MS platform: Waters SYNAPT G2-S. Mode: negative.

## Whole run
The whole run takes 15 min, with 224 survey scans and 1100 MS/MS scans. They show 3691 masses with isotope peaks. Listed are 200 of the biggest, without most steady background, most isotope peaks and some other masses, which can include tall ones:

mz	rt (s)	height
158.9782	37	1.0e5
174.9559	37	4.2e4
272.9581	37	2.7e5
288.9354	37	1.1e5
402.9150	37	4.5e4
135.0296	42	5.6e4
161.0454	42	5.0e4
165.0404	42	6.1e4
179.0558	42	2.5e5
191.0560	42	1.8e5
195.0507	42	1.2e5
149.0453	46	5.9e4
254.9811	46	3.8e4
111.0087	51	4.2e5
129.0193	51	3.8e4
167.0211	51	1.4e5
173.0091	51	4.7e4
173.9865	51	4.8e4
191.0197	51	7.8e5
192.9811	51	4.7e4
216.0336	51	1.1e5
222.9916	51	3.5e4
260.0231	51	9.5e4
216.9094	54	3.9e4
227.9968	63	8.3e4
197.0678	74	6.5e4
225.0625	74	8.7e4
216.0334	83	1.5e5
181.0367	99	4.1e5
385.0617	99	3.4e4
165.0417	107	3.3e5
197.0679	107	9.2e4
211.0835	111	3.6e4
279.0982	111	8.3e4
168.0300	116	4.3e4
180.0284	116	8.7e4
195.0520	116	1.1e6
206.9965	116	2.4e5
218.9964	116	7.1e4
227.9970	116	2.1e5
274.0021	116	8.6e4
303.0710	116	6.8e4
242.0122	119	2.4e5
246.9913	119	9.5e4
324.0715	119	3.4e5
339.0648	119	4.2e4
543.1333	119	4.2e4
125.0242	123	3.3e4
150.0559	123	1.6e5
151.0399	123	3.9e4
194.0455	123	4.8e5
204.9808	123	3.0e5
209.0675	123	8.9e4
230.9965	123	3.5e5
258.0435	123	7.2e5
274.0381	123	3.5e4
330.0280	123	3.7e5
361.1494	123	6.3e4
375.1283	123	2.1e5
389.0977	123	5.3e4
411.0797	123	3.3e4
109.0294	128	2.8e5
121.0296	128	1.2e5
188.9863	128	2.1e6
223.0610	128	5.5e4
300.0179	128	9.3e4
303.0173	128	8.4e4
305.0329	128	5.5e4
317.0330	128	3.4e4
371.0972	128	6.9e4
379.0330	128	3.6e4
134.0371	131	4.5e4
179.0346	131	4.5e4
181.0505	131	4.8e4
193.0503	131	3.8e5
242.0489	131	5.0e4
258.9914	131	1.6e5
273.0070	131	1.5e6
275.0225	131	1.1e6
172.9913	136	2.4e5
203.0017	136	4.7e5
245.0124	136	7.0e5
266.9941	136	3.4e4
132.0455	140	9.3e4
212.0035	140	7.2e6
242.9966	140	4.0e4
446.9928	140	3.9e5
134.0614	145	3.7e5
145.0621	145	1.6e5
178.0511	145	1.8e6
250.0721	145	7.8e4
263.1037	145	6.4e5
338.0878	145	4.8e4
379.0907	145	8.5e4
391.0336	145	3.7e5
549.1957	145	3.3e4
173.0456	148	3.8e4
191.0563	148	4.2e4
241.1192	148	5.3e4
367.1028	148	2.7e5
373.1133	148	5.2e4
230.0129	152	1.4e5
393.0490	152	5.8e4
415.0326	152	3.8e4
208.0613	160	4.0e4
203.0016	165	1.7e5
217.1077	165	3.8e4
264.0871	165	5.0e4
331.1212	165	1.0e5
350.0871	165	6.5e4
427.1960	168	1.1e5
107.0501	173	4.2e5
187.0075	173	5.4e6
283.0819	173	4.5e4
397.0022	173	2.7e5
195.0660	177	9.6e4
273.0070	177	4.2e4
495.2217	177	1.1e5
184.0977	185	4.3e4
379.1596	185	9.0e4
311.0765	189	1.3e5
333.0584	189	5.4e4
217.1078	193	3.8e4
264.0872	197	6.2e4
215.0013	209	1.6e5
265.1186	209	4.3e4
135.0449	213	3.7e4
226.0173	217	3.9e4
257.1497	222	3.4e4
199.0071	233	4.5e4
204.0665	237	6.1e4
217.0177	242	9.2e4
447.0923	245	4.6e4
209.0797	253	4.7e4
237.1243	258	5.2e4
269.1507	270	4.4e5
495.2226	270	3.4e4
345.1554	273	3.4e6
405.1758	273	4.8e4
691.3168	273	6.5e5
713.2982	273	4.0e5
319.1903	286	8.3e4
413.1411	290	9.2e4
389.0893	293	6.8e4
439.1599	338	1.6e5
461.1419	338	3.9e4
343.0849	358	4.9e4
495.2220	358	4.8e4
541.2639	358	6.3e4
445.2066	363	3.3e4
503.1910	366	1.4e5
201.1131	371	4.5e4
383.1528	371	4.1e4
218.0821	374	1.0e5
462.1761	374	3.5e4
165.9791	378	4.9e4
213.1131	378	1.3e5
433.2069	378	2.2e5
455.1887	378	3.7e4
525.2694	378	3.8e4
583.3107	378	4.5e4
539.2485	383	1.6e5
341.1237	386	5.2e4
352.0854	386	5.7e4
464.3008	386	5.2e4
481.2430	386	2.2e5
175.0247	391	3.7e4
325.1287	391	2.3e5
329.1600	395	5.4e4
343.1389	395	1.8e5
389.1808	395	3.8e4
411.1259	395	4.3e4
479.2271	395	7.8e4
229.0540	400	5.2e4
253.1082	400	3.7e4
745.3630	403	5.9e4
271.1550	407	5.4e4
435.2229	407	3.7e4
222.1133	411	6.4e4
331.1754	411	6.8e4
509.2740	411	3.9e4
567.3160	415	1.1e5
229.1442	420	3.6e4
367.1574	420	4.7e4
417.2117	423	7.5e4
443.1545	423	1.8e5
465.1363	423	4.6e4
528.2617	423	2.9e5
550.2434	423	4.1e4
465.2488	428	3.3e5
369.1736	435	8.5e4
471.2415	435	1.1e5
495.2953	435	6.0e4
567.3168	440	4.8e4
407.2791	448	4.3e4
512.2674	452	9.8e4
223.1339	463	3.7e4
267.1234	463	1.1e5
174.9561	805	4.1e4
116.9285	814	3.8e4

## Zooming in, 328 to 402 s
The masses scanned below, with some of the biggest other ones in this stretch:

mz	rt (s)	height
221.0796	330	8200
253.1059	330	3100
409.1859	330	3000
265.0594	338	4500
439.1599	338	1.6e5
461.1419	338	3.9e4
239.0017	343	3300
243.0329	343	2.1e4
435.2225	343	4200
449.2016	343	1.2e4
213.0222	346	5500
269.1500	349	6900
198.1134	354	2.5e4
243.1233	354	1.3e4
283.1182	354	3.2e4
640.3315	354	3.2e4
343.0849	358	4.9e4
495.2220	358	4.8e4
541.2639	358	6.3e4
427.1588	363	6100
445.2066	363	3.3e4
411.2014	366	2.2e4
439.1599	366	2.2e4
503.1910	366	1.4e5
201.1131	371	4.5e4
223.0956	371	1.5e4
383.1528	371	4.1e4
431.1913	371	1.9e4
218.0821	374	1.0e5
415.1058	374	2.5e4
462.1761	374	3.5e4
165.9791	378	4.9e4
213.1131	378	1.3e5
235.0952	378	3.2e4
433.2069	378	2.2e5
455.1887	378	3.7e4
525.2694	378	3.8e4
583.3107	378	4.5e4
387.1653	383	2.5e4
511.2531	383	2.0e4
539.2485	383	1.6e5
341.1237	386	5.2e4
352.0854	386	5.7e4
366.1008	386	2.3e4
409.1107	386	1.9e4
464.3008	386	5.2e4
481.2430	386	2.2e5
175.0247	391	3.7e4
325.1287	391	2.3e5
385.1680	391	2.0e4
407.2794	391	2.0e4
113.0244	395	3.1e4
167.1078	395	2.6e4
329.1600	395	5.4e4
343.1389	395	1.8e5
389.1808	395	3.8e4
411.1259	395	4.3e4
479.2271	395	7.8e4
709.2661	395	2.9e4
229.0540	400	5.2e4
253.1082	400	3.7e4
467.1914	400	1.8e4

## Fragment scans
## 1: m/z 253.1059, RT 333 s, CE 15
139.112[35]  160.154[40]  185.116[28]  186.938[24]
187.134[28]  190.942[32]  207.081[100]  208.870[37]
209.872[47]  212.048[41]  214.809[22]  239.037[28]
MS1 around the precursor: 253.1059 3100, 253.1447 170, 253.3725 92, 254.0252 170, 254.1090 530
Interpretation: Best ion formula, uncertain: C11H18NaO5-. Another ion of the same compound would help confirm this. Some main peaks are unassigned, so the spectrum may be mixed.

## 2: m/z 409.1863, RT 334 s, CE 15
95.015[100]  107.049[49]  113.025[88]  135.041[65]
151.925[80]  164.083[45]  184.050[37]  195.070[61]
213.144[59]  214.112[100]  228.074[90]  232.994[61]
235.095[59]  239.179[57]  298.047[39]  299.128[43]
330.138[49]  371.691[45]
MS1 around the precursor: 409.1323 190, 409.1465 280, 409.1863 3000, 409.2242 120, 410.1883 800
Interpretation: Best ion formula, uncertain: C21H29O8-. A better scan would help confirm this. Some main peaks are unassigned, so the spectrum may be mixed.

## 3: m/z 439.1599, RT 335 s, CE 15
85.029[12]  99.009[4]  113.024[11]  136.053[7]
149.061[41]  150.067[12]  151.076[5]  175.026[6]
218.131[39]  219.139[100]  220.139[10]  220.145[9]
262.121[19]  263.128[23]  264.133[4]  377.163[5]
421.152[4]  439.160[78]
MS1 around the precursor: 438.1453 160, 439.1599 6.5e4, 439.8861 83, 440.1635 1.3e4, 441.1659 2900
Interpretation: C21H27O10-; most likely C21H28O10 as [M-H]-. No structure assigned.
Assigned peaks:
- 85.029 C4H5O2-
- 113.024 C5H5O3-
- 149.061 C9H9O2-
- 151.076 C9H11O2-
- 175.026 C6H7O6-
- 219.139 C14H19O2-
- 263.128 C15H19O4- (loss of C6H8O6)
- 377.163 C20H25O7- (loss of CH2O3)
- 439.160 C21H27O10- precursor
Structure candidates for C21H28O10 [M-H]-, most likely first:
- gamma-CEHC glucuronide, Cc1c(OC2OC(C(=O)O)C(O)C(O)C2O)cc2c(c1C)OC(C)(CCC(=O)O)CC2: 44%
- something else: 56%

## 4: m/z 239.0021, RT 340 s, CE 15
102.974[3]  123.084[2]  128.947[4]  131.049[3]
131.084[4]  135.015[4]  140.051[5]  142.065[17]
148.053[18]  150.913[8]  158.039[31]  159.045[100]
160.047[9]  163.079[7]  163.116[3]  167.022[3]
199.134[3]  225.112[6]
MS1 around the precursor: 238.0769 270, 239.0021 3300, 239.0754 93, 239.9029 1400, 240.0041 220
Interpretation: C10H7O5S-; most likely C10H8O5S as [M-H]-. No structure assigned. Class: Naphthalenes.
Assigned peaks:
- 159.045 C10H7O2- (loss of SO3)

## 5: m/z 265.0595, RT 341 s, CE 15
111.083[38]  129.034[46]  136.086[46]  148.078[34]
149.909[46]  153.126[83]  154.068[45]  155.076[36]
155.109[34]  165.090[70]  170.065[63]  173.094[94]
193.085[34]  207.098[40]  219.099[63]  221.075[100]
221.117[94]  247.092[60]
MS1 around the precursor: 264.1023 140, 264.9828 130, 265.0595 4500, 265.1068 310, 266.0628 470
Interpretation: The ion is C13H10N2NaO3-. Another ion of the same compound would help confirm this. Some main peaks are unassigned, so the spectrum may be mixed.

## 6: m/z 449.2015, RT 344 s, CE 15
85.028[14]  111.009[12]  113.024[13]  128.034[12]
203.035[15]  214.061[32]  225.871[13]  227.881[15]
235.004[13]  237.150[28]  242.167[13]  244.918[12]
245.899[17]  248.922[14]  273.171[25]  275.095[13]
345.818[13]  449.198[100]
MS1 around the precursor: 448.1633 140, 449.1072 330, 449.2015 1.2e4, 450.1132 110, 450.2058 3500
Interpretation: Losses from the precursor: C6H8O6 to 273.171.

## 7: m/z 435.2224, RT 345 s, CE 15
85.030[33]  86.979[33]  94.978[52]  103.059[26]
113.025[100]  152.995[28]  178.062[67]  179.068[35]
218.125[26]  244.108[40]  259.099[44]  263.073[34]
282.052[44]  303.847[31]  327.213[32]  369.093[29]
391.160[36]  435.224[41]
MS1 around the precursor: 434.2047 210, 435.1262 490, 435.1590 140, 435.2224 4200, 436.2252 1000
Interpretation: No confident match or formula.

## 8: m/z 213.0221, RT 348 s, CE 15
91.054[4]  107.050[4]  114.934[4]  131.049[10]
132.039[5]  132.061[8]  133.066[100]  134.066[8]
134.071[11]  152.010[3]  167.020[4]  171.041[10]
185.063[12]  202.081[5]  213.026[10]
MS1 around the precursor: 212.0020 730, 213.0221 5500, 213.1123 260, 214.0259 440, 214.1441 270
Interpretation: C9H9O4S-; most likely C9H10O4S as [M-H]-. No structure assigned. Class: Organic sulfuric acids and derivatives. A better scan would help confirm this.
Assigned peaks:
- 91.054 C7H7- (loss of C2H2O4S)
- 107.050 C7H7O- (loss of C2H2O3S)
- 133.066 C9H9O- (loss of SO3)
Structure candidates for C9H10O4S [M-H]-, most likely first:
- (3-prop-2-enylphenyl) hydrogen sulfate, C=CCc1cccc(OS(=O)(=O)O)c1: 9%
- (4-prop-1-enylphenyl) hydrogen sulfate, CC=Cc1ccc(OS(=O)(=O)O)cc1 (in silico): 3%
- something else: 88%

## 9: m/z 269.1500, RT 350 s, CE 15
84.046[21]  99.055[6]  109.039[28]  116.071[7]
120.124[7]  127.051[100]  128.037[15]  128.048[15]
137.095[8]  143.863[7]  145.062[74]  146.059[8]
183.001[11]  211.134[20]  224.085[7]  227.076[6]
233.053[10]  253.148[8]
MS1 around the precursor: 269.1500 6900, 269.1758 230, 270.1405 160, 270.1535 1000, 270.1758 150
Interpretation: The ion is C13H21N2O4-. A better scan would help confirm this.
Assigned peaks:
- 84.046 C4H6NO- (loss of C9H15NO3)
- 109.039 C5H5N2O- (loss of C8H16O3)
- 116.071 C5H10NO2- (loss of C8H11NO2)
- 127.051 C5H7N2O2- (loss of C8H14O2)
- 128.037 C5H6NO3- (loss of C8H15NO)
- 145.062 C5H9N2O3- (loss of C8H12O)
- 211.134 C12H19O3- (loss of CH2N2O)

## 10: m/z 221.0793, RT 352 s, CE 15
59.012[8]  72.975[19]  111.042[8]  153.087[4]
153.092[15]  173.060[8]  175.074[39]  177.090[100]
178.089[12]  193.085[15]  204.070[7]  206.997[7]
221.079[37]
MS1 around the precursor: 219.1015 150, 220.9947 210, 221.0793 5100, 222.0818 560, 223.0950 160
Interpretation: The ion is C10H14NaO4-. Another ion of the same compound would help confirm this.
Assigned peaks:
- 111.042 C4H8NaO2- (loss of C6H6O2)
- 153.092 C9H13O2- (loss of CHNaO2)
- 175.074 C9H12NaO2- (loss of CH2O2)
- 177.090 C9H14NaO2- (loss of CO2)
- 193.085 C9H14NaO3- (loss of CO)
- 221.079 C10H14NaO4- precursor

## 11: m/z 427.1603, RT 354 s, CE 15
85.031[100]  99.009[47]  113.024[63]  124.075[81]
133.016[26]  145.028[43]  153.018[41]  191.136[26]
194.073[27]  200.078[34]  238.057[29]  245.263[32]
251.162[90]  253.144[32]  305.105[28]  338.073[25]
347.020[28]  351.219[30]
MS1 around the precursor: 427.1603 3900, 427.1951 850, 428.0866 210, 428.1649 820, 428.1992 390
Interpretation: Best ion formula, uncertain: C20H27O10-. A better scan would help confirm this. Some main peaks are unassigned, so the spectrum may be mixed.

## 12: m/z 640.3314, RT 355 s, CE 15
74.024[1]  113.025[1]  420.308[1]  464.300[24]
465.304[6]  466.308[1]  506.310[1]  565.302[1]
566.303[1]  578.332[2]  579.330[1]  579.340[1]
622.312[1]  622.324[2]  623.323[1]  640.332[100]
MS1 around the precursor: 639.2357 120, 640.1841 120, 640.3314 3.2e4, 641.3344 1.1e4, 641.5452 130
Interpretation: Best ion formula, uncertain: C32H50NO12-.
Assigned peaks:
- 74.024 C2H4NO2-
- 578.332 C31H48NO9- (loss of CH2O3)
- 622.324 C32H48NO11- (loss of H2O)
- 640.332 C32H50NO12- precursor

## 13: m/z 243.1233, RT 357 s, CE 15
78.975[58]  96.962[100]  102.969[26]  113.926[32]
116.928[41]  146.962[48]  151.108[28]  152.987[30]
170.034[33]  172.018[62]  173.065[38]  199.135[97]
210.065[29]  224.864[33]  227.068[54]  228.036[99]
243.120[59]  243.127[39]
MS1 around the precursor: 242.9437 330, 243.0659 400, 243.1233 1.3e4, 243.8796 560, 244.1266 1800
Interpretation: The ion is C12H19O5-. A better scan would help confirm this. Some main peaks are unassigned, so the spectrum may be mixed.

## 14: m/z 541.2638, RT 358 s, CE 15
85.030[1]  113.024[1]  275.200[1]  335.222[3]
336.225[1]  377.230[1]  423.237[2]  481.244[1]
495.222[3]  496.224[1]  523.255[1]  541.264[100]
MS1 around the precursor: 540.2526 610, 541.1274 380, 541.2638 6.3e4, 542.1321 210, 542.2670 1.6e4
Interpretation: Best ion formula, uncertain: C27H41O11-.
Assigned peaks:
- 85.030 C4H5O2-
- 113.024 C5H5O3-
- 275.200 C18H27O2-
- 335.222 C20H31O4-
- 423.237 C23H35O7- (loss of C4H6O4)
- 481.244 C25H37O9- (loss of C2H4O2)
- 495.222 C25H35O10- (loss of C2H6O)
- 523.255 C27H39O10- (loss of H2O)
- 541.264 C27H41O11- precursor

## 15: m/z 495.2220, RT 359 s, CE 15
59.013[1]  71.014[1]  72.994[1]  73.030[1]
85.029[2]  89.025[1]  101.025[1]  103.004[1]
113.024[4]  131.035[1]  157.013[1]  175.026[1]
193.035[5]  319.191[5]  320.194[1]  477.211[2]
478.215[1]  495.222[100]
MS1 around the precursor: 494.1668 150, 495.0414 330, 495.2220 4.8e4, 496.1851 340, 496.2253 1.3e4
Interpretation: Appears at about the same time as scan 14, which has this ion among its fragments, so it may be a piece formed before the scan. Without that clue: Best ion formula, uncertain: C25H35O10-.
Assigned peaks:
- 59.013 C2H3O2-
- 71.014 C3H3O2-
- 72.994 C2HO3-
- 73.030 C3H5O2-
- 85.029 C4H5O2-
- 89.025 C3H5O3-
- 101.025 C4H5O3-
- 103.004 C3H3O4-
- 113.024 C5H5O3-
- 131.035 C5H7O4-
- 175.026 C6H7O6-
- 193.035 C6H9O7-
- 319.191 C19H27O4- (loss of C6H8O6)
- 477.211 C25H33O9- (loss of H2O)
- 495.222 C25H35O10- precursor

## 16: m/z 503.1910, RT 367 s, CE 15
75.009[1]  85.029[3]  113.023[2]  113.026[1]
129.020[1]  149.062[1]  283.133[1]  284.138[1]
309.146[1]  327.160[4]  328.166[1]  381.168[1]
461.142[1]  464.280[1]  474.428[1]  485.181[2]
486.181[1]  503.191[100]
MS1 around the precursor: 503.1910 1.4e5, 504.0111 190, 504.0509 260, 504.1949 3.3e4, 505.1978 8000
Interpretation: Best ion formula, uncertain: C26H31O10-.
Assigned peaks:
- 75.009 C2H3O3-
- 85.029 C4H5O2-
- 129.020 C5H5O4-
- 149.062 C9H9O2-
- 283.133 C18H19O3-
- 327.160 C20H23O4- (loss of C6H8O6)
- 381.168 C23H25O5- (loss of C3H6O5)
- 461.142 C23H25O10- (loss of C3H6)
- 485.181 C26H29O9- (loss of H2O)
- 503.191 C26H31O10- precursor

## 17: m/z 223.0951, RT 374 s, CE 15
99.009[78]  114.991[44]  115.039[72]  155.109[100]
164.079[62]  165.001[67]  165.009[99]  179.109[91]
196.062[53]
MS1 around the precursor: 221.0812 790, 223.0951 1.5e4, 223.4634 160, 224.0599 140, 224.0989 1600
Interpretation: The ion is C10H16NaO4-. Another ion of the same compound would help confirm this.

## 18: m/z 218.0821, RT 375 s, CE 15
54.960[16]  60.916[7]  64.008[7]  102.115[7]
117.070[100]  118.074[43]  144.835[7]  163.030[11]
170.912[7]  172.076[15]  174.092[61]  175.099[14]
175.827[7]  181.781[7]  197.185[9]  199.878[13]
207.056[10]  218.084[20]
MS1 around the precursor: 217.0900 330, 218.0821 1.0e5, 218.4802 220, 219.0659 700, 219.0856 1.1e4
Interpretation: The ion is C12H12NO3-.
Assigned peaks:
- 117.070 C9H9- (loss of C3H3NO3)
- 172.076 C11H10NO- (loss of CH2O2)
- 174.092 C11H12NO- (loss of CO2)
- 218.084 C12H12NO3- precursor

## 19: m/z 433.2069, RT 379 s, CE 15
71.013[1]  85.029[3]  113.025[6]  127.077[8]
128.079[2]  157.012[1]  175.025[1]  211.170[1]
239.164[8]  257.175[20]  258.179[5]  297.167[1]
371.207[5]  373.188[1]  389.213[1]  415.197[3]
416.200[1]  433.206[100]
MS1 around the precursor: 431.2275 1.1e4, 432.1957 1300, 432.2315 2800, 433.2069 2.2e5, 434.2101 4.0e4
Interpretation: C20H33O10-; most likely C20H34O10 as [M-H]-. No structure assigned.
Assigned peaks:
- 71.013 C3H3O2-
- 85.029 C4H5O2-
- 113.025 C5H5O3-
- 127.077 C7H11O2-
- 175.025 C6H7O6-
- 211.170 C13H23O2-
- 239.164 C14H23O3- (loss of C6H10O7)
- 257.175 C14H25O4- (loss of C6H8O6)
- 371.207 C19H31O7- (loss of CH2O3)
- 373.188 C18H29O8- (loss of C2H4O2)
- 415.197 C20H31O9- (loss of H2O)
- 433.206 C20H33O10- precursor

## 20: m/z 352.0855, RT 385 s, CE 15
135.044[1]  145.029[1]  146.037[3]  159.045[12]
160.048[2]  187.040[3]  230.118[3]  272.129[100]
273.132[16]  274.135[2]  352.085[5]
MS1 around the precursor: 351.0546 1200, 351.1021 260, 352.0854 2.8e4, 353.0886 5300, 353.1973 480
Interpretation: C16H18NO6S-; most likely C16H19NO6S as [M-H]-. No structure assigned.
Assigned peaks:
- 159.045 C10H7O2- (loss of C6H11NO4S)
- 272.129 C16H18NO3- (loss of SO3)
- 352.085 C16H18NO6S- precursor

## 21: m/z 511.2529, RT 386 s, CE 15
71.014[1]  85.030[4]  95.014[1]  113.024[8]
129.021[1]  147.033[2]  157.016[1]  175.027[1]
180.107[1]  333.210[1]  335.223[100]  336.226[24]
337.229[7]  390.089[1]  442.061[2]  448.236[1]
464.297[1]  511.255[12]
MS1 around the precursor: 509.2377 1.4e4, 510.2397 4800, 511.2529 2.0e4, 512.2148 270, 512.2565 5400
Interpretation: C26H39O10-; most likely C26H40O10 as [M-H]-. No structure assigned.
Assigned peaks:
- 85.030 C4H5O2-
- 113.024 C5H5O3-
- 335.223 C20H31O4- (loss of C6H8O6)
- 511.255 C26H39O10- precursor

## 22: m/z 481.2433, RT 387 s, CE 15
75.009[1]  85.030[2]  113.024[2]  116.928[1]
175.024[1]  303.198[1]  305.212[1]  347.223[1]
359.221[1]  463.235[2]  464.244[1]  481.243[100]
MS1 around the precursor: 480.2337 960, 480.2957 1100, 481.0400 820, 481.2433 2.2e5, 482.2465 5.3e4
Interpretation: C25H37O9-; most likely C25H38O9 as [M-H]-. No structure assigned.
Assigned peaks:
- 75.009 C2H3O3-
- 85.030 C4H5O2-
- 113.024 C5H5O3-
- 175.024 C6H7O6-
- 303.198 C19H27O3- (loss of C6H10O6)
- 305.212 C19H29O3- (loss of C6H8O6)
- 347.223 C21H31O4- (loss of C4H6O5)
- 359.221 C22H31O4- (loss of C3H6O5)
- 463.235 C25H35O8- (loss of H2O)
- 481.243 C25H37O9- precursor
Structure candidates for C25H38O9 [M-H]-, most likely first:
- 11-beta-hydroxyandrosterone-3-glucuronide, CC12CC(O)C3C(CCC4CC(OC5OC(C(=O)O)C(O)C(O)C5O)CCC43C)C1CCC2=O: 7%
- CC12CCC3C(CCC4CC(OC5OC(C(=O)O)C(O)C(O)C5O)CC(O)C43C)C1CCC2=O: 4%
- something else: 89%

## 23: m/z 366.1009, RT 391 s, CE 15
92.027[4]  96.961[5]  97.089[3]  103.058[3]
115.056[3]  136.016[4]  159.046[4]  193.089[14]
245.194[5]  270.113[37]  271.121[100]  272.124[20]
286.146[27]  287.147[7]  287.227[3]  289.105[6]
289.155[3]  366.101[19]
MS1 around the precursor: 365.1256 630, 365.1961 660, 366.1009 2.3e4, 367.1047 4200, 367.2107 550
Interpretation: C17H20NO6S-; most likely C17H21NO6S as [M-H]-. No structure assigned.

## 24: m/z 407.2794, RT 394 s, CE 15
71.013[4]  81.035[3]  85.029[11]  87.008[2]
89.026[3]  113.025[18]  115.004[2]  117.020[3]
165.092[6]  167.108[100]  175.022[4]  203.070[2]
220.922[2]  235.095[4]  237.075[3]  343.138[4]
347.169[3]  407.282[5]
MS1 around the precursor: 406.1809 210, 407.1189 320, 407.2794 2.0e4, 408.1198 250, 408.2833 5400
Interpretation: Best ion formula, uncertain: C24H39O5-.
Assigned peaks:
- 85.029 C4H5O2-
- 113.025 C5H5O3-
- 165.092 C10H13O2-
- 167.108 C10H15O2-
- 407.282 C24H39O5- precursor
Structure candidates for C24H40O5 [M-H]-, most likely first:
- C=C(C(=O)O)C1CCC(CCC(O)C(C)(O)CCC=C(C)CCC=C(C)C)CO1: 10%
- something else: 90%

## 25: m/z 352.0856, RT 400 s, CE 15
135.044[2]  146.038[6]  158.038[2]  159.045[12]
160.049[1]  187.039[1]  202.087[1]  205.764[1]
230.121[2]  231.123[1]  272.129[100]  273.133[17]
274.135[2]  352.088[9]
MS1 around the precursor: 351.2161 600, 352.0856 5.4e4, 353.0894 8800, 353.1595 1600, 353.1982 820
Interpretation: C16H18NO6S-; most likely C16H19NO6S as [M-H]-. No structure assigned.
Assigned peaks:
- 159.045 C10H7O2- (loss of C6H11NO4S)
- 272.129 C16H18NO3- (loss of SO3)
- 352.088 C16H18NO6S- precursor

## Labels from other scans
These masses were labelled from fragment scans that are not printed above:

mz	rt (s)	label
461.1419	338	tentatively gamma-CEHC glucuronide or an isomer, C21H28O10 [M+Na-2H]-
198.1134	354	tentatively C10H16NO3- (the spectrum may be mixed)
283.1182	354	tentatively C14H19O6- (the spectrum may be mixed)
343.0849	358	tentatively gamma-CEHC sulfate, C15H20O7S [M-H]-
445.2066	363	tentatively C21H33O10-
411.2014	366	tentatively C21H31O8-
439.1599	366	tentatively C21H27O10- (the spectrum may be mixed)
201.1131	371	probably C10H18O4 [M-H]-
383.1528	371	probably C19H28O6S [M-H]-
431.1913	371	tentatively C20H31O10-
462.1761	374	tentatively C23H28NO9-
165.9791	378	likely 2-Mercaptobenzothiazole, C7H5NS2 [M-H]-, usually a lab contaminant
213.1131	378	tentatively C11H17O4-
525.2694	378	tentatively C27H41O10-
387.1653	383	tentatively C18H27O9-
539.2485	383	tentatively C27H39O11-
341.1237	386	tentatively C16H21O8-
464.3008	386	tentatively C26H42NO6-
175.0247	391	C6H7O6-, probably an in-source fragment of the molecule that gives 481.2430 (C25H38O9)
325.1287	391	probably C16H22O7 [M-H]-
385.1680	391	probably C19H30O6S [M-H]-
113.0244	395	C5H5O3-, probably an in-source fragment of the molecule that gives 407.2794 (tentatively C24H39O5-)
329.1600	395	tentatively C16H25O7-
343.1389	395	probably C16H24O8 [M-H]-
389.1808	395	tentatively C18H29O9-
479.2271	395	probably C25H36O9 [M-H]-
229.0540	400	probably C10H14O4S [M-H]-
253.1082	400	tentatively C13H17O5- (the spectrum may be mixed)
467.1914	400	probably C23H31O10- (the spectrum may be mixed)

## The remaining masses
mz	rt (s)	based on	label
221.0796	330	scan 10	probably C10H14NaO4-
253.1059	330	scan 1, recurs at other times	tentatively C11H18NaO5- (the spectrum may be mixed) (perhaps background, or a peak's tail)
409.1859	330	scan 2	tentatively C21H29O8- (the spectrum may be mixed)
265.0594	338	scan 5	probably C13H10N2NaO3- (the spectrum may be mixed)
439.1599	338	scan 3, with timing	probably [M-H]- of the molecule that gives 461.1419 (tentatively gamma-CEHC glucuronide or an isomer)
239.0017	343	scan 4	probably C10H8O5S [M-H]-
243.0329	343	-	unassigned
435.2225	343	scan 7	unassigned
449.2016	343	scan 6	unassigned
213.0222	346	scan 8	probably C9H10O4S [M-H]-
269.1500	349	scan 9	probably C13H21N2O4-
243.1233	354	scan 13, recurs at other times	probably C12H19O5- (the spectrum may be mixed) (perhaps background, or a peak's tail)
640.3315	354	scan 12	tentatively C32H50NO12-
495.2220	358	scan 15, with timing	C25H35O10-, probably an in-source fragment of the molecule that gives 541.2639 (tentatively C27H41O11-)
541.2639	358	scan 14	tentatively C27H41O11-
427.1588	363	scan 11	tentatively C20H27O10- (the spectrum may be mixed)
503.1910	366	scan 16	tentatively C26H31O10-
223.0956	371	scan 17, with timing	probably [M+Na-2H]- of the molecule that gives 201.1131 (C10H18O4)
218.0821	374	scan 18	C12H12NO3-
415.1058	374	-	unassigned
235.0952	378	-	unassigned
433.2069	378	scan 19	probably C20H34O10 [M-H]-
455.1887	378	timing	probably [M+Na-2H]- of the molecule that gives 433.2069 (C20H34O10)
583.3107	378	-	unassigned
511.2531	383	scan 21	probably C26H40O10 [M-H]-
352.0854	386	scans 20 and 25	probably C16H19NO6S [M-H]-
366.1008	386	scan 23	probably C17H21NO6S [M-H]-
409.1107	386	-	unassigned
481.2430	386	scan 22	probably C25H38O9 [M-H]-
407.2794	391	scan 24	tentatively C24H39O5-
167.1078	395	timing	probably an in-source fragment of the molecule that gives 407.2794 (tentatively C24H39O5-)
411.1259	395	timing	probably [M-H+HCOONa]- of the molecule that gives 343.1389 (C16H24O8)
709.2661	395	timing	probably [2M+Na-2H]- of the molecule that gives 343.1389 (C16H24O8)

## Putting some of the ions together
- At 338 s, 2 masses probably come from one molecule, tentatively gamma-CEHC glucuronide or an isomer (C21H28O10): 461.1419 [M+Na-2H]- and 439.1599 [M-H]-.
- At 371 s, 2 masses probably come from one molecule, C10H18O4: 201.1131 [M-H]- and 223.0956 [M+Na-2H]-.
- At 378 s, 2 masses probably come from one molecule, C20H34O10: 433.2069 [M-H]- and 455.1887 [M+Na-2H]-.
- At 386 s, 2 masses probably come from one molecule, C25H38O9: 481.2430 [M-H]- and 175.0247 fragment.
- At 395 s, 3 masses probably come from one molecule, C16H24O8: 343.1389 [M-H]-, 411.1259 [M-H+HCOONa]- and 709.2661 [2M+Na-2H]-.